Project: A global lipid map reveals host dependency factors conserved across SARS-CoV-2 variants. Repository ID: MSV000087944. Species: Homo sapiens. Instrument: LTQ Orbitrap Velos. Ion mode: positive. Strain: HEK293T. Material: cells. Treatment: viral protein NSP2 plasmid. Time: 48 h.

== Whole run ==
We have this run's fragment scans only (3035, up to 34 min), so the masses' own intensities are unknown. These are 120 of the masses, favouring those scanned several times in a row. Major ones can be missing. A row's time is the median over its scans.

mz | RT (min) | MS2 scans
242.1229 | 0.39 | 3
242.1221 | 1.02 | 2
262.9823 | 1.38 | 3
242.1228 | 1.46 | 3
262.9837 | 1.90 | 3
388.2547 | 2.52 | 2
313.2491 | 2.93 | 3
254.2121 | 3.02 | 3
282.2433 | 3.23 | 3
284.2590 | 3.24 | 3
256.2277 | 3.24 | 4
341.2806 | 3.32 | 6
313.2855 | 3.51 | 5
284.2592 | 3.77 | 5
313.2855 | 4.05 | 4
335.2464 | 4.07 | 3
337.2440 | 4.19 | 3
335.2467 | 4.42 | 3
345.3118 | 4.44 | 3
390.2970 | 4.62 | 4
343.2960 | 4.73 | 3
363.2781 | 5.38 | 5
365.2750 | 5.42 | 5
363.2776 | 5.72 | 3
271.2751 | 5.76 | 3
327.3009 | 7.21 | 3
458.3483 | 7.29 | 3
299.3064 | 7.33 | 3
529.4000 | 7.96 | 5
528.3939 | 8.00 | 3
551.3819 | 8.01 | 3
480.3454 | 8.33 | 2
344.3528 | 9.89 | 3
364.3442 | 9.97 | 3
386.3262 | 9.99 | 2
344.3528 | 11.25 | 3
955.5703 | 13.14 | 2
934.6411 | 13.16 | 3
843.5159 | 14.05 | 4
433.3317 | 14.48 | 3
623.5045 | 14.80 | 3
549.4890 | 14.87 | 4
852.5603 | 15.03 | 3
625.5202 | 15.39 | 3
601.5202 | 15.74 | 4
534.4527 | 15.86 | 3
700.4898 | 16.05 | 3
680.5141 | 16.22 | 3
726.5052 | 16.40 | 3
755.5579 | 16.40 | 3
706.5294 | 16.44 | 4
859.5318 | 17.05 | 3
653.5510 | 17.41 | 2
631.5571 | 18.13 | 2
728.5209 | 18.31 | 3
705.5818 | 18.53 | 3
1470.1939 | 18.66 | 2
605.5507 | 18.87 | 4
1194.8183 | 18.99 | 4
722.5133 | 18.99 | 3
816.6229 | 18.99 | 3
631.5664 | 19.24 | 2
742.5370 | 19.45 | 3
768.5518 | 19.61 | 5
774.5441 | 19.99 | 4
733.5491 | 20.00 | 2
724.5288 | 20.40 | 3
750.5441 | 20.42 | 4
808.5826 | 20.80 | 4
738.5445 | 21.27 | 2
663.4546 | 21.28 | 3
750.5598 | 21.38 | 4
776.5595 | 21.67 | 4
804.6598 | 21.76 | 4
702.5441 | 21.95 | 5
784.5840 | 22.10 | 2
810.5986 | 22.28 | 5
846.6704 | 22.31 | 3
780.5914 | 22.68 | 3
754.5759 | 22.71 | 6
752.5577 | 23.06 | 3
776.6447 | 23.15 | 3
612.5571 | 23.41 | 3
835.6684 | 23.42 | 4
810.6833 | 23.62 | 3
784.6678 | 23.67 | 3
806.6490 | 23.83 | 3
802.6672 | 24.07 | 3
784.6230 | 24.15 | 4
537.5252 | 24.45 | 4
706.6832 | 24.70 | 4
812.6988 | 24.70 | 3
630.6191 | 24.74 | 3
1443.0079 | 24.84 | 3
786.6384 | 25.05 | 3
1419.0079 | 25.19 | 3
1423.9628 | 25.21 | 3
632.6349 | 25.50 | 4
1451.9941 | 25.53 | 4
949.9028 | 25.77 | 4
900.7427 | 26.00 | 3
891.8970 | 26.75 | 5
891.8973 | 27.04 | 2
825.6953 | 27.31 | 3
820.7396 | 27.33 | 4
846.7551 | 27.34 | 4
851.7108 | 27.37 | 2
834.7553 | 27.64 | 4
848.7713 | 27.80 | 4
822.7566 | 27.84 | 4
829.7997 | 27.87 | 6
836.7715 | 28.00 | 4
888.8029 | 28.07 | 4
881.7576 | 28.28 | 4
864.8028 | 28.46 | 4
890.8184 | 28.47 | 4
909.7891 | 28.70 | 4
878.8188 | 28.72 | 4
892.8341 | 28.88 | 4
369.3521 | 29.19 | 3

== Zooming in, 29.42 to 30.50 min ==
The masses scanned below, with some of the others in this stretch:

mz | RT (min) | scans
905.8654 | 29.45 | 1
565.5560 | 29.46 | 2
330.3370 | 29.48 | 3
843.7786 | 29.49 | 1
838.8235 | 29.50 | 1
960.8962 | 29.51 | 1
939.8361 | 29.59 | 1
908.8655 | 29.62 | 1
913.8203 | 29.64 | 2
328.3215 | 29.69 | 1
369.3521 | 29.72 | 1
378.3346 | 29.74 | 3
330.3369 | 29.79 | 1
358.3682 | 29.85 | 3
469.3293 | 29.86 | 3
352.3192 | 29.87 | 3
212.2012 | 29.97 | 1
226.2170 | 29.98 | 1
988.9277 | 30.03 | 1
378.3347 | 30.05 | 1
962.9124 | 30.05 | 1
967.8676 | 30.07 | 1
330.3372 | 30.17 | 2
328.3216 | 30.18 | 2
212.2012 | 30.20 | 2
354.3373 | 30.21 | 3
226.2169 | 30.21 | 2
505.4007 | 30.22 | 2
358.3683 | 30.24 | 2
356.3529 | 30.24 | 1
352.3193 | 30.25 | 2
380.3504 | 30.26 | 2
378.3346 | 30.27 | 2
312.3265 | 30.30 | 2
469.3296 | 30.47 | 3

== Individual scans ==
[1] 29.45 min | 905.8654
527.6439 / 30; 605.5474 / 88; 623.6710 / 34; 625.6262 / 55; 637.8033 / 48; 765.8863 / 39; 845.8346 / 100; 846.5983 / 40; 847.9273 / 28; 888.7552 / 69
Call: Best ion formula, uncertain: C57H113N2O5+. Another ion of the same compound would help confirm this.

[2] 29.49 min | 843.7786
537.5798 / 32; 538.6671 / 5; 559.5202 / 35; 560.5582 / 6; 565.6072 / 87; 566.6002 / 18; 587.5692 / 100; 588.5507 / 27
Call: Best ion formula, uncertain: C53H104NaO5+. Another ion of the same compound would help confirm this.

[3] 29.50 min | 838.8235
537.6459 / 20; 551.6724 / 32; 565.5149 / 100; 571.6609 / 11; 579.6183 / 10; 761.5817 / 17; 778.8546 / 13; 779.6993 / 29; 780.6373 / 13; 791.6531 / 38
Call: Best ion formula, uncertain: C53H108NO5+. This scan alone may not settle the call. Much of the strong signal is not assigned to this ion.

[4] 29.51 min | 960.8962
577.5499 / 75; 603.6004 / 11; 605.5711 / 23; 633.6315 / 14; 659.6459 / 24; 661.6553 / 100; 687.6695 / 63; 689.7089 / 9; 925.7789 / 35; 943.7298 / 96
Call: Best ion formula, uncertain: C61H118NO6+.

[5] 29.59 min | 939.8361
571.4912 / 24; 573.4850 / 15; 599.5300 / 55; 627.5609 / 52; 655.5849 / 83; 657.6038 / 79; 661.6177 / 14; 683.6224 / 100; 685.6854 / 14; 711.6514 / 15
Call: Best ion formula, uncertain: C59H112NaO6+. This scan alone may not settle the call.

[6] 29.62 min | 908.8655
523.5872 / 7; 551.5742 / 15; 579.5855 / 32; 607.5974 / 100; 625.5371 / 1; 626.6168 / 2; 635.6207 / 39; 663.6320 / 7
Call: The ion is C57H114NO6+. This scan alone may not settle the call.

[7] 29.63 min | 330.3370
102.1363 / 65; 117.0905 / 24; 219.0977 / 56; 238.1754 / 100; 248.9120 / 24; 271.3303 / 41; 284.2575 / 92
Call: Likely formula C20H40O2 ([M+NH4]+, ion C20H44NO2+). Much of the strong signal is not assigned to this ion.

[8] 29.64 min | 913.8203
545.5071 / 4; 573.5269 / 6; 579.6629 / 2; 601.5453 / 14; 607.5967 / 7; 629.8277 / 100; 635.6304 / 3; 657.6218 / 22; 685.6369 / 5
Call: The ion is C57H110NaO6+. This scan alone may not settle the call. Much of the strong signal is not assigned to this ion.

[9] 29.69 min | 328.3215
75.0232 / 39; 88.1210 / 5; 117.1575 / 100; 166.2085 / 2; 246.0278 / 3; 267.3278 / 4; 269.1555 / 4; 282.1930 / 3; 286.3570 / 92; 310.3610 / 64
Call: The ion is C20H42NO2+. Much of the strong signal is not assigned to this ion.

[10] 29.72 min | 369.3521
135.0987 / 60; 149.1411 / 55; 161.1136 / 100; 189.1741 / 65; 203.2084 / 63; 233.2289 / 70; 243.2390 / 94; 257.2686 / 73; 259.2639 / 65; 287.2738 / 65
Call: The ion is C27H45+. This scan alone may not settle the call. Much of the strong signal is not assigned to this ion.

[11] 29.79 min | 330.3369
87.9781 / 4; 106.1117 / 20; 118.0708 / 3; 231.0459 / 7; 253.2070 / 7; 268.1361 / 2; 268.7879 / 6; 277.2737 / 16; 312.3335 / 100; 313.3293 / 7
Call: Best ion formula, uncertain: C20H44NO2+. Much of the strong signal is not assigned to this ion.

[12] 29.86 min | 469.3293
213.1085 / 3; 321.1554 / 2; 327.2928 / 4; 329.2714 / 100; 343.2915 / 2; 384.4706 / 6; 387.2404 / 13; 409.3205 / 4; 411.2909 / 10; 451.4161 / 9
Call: Best ion formula, uncertain: C28H46NaO4+. This scan alone may not settle the call.

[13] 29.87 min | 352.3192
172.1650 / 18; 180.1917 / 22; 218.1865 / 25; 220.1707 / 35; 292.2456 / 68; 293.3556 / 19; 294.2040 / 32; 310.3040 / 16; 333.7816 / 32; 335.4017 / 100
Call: Best ion formula, uncertain: C20H43NNaO2+. Another ion of the same compound would help confirm this. Much of the strong signal is not assigned to this ion.

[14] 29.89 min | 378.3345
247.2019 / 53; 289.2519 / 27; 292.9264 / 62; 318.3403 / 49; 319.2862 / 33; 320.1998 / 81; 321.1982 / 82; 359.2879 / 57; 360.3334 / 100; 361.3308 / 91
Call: The ion is C22H45NNaO2+. Another ion of the same compound would help confirm this. Much of the strong signal is not assigned to this ion.

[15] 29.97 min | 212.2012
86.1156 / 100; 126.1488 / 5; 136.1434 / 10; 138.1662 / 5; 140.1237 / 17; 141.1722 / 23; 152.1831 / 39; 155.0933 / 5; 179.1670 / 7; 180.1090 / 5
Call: Best ion formula, uncertain: C13H26NO+. Much of the strong signal is not assigned to this ion.

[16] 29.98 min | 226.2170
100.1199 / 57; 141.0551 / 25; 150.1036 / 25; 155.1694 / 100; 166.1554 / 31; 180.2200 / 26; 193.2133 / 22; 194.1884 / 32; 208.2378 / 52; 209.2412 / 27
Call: Best ion formula, uncertain: C14H28NO+. This scan alone may not settle the call. Much of the strong signal is not assigned to this ion.

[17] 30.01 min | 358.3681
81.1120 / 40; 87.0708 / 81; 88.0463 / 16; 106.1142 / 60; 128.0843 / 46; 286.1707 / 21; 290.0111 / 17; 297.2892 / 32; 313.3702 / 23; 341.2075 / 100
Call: Best ion formula, uncertain: C22H48NO2+. Much of the strong signal is not assigned to this ion.

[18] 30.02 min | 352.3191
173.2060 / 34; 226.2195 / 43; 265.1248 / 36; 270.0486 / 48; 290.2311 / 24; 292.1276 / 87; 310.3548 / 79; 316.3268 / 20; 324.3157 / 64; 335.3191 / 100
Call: Best ion formula, uncertain: C20H43NNaO2+. Another ion of the same compound would help confirm this. Much of the strong signal is not assigned to this ion.

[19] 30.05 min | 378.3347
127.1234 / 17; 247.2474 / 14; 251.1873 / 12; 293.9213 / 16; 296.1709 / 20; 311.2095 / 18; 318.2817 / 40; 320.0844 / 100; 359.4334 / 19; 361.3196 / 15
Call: The ion is C22H45NNaO2+. Another ion of the same compound would help confirm this. Much of the strong signal is not assigned to this ion.

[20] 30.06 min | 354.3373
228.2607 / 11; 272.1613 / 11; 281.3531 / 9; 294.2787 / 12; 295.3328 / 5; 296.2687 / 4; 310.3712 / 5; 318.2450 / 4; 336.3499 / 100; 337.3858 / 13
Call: Best ion formula, uncertain: C22H44NO2+. Much of the strong signal is not assigned to this ion.

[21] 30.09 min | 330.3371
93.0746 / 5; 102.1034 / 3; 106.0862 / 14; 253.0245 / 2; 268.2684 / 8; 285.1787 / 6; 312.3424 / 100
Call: The ion is C20H44NO2+. Much of the strong signal is not assigned to this ion.

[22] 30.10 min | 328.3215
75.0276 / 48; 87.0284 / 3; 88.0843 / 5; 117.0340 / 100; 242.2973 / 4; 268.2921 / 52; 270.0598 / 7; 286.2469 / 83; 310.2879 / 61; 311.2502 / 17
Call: The ion is C20H42NO2+. Much of the strong signal is not assigned to this ion.

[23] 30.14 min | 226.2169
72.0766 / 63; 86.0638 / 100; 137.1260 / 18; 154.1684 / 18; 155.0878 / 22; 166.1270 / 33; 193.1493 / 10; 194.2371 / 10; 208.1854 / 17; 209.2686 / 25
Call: Best ion formula, uncertain: C14H28NO+. This scan alone may not settle the call. Much of the strong signal is not assigned to this ion.

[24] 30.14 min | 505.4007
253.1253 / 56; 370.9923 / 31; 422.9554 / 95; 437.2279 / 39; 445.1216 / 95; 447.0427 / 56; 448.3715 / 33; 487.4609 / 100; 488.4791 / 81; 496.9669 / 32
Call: Best ion formula, uncertain: C30H53N2O4+. This scan alone may not settle the call. Much of the strong signal is not assigned to this ion.

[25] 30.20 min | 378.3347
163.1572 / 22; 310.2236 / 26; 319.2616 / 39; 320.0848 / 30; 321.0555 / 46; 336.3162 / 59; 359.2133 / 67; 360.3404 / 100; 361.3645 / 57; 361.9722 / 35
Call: The ion is C22H45NNaO2+. Another ion of the same compound would help confirm this. Much of the strong signal is not assigned to this ion.

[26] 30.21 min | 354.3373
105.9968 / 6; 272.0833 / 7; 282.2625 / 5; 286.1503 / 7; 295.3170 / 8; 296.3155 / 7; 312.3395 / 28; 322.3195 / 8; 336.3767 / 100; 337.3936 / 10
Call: Best ion formula, uncertain: C22H44NO2+. Much of the strong signal is not assigned to this ion.

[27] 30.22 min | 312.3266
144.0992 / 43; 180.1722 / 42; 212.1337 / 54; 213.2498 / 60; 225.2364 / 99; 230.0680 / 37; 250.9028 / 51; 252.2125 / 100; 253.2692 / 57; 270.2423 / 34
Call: Best ion formula, uncertain: C20H42NO+. This scan alone may not settle the call. Much of the strong signal is not assigned to this ion.

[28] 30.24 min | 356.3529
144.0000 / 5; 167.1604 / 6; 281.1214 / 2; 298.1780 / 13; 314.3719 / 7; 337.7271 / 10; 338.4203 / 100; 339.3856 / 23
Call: Best ion formula, uncertain: C22H46NO2+. This scan alone may not settle the call. Much of the strong signal is not assigned to this ion.

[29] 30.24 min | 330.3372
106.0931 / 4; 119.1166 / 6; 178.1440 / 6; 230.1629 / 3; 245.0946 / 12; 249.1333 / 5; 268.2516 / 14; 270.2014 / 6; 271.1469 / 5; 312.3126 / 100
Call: Best ion formula, uncertain: C20H44NO2+. Much of the strong signal is not assigned to this ion.

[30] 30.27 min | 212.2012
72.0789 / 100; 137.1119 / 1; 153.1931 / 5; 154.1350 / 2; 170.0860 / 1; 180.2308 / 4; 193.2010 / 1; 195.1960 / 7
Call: Best ion formula, uncertain: C13H26NO+. Much of the strong signal is not assigned to this ion.

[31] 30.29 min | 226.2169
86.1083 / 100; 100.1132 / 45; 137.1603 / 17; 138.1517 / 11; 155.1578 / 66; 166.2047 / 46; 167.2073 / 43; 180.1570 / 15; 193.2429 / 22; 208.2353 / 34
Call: Best ion formula, uncertain: C14H28NO+. Much of the strong signal is not assigned to this ion.

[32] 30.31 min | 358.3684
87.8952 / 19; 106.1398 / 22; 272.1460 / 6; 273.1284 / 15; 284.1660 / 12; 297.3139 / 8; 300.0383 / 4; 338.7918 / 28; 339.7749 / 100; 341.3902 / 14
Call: Best ion formula, uncertain: C22H48NO2+. Much of the strong signal is not assigned to this ion.

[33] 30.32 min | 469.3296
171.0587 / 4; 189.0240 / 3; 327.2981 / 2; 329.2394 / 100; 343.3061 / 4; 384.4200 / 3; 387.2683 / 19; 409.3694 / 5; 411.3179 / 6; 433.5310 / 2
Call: Best ion formula, uncertain: C28H46NaO4+. This scan alone may not settle the call. Much of the strong signal is not assigned to this ion.

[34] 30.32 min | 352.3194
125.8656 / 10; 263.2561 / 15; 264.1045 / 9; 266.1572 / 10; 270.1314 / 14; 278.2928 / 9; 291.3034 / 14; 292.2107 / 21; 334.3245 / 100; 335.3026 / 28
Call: Best ion formula, uncertain: C20H43NNaO2+. Another ion of the same compound would help confirm this. Much of the strong signal is not assigned to this ion.

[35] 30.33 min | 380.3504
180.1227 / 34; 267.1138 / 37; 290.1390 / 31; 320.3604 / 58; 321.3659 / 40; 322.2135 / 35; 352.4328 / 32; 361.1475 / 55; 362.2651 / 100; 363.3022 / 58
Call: Best ion formula, uncertain: C22H47NNaO2+. Another ion of the same compound would help confirm this. Much of the strong signal is not assigned to this ion.

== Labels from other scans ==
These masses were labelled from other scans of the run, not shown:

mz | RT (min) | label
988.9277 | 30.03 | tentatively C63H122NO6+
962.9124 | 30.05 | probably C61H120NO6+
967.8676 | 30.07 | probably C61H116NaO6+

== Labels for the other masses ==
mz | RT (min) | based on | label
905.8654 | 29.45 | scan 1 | tentatively C57H113N2O5+
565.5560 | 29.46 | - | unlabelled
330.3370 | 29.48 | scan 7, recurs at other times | probably C20H40O2 [M+NH4]+ (the spectrum may be mixed) (perhaps background, or a peak's tail)
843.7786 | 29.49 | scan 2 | tentatively C53H104NaO5+
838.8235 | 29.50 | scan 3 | tentatively C53H108NO5+ (the spectrum may be mixed)
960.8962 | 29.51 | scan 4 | tentatively C61H118NO6+
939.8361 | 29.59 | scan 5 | tentatively C59H112NaO6+
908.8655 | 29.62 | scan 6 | probably C57H114NO6+
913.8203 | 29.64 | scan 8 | probably C57H110NaO6+ (the spectrum may be mixed)
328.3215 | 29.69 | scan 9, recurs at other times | probably C20H42NO2+ (the spectrum may be mixed) (perhaps background, or a peak's tail)
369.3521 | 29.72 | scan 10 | probably C27H45+ (the spectrum may be mixed)
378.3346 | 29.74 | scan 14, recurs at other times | probably C22H45NNaO2+ (the spectrum may be mixed) (perhaps background, or a peak's tail)
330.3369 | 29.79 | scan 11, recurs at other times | tentatively C20H44NO2+ (the spectrum may be mixed) (perhaps background, or a peak's tail)
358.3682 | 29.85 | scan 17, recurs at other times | tentatively C22H48NO2+ (the spectrum may be mixed) (perhaps background, or a peak's tail)
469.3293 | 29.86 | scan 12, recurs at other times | tentatively C28H46NaO4+ (perhaps background, or a peak's tail)
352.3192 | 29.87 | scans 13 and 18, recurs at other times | tentatively C20H43NNaO2+ (the spectrum may be mixed) (perhaps background, or a peak's tail)
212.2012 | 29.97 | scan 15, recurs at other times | tentatively C13H26NO+ (the spectrum may be mixed) (perhaps background, or a peak's tail)
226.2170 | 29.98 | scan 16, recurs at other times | tentatively C14H28NO+ (the spectrum may be mixed) (perhaps background, or a peak's tail)
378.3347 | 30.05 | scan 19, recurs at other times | probably C22H45NNaO2+ (the spectrum may be mixed) (perhaps background, or a peak's tail)
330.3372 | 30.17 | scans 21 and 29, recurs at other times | probably C20H44NO2+ (the spectrum may be mixed) (perhaps background, or a peak's tail)
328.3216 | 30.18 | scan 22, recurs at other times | probably C20H42NO2+ (the spectrum may be mixed) (perhaps background, or a peak's tail)
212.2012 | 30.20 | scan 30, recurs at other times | tentatively C13H26NO+ (the spectrum may be mixed) (perhaps background, or a peak's tail)
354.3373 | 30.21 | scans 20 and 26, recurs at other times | tentatively C22H44NO2+ (the spectrum may be mixed) (perhaps background, or a peak's tail)
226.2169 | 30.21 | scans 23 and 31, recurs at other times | tentatively C14H28NO+ (the spectrum may be mixed) (perhaps background, or a peak's tail)
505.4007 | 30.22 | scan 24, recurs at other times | tentatively C30H53N2O4+ (the spectrum may be mixed) (perhaps background, or a peak's tail)
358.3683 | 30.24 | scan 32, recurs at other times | tentatively C22H48NO2+ (the spectrum may be mixed) (perhaps background, or a peak's tail)
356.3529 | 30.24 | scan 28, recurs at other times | tentatively C22H46NO2+ (the spectrum may be mixed) (perhaps background, or a peak's tail)
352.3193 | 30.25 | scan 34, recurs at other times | tentatively C20H43NNaO2+ (the spectrum may be mixed) (perhaps background, or a peak's tail)
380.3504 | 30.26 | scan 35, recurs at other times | tentatively C22H47NNaO2+ (the spectrum may be mixed) (perhaps background, or a peak's tail)
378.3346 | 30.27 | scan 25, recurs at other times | probably C22H45NNaO2+ (the spectrum may be mixed) (perhaps background, or a peak's tail)
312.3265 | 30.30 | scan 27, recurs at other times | tentatively C20H42NO+ (the spectrum may be mixed) (perhaps background, or a peak's tail)
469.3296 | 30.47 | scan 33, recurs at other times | tentatively C28H46NaO4+ (the spectrum may be mixed) (perhaps background, or a peak's tail)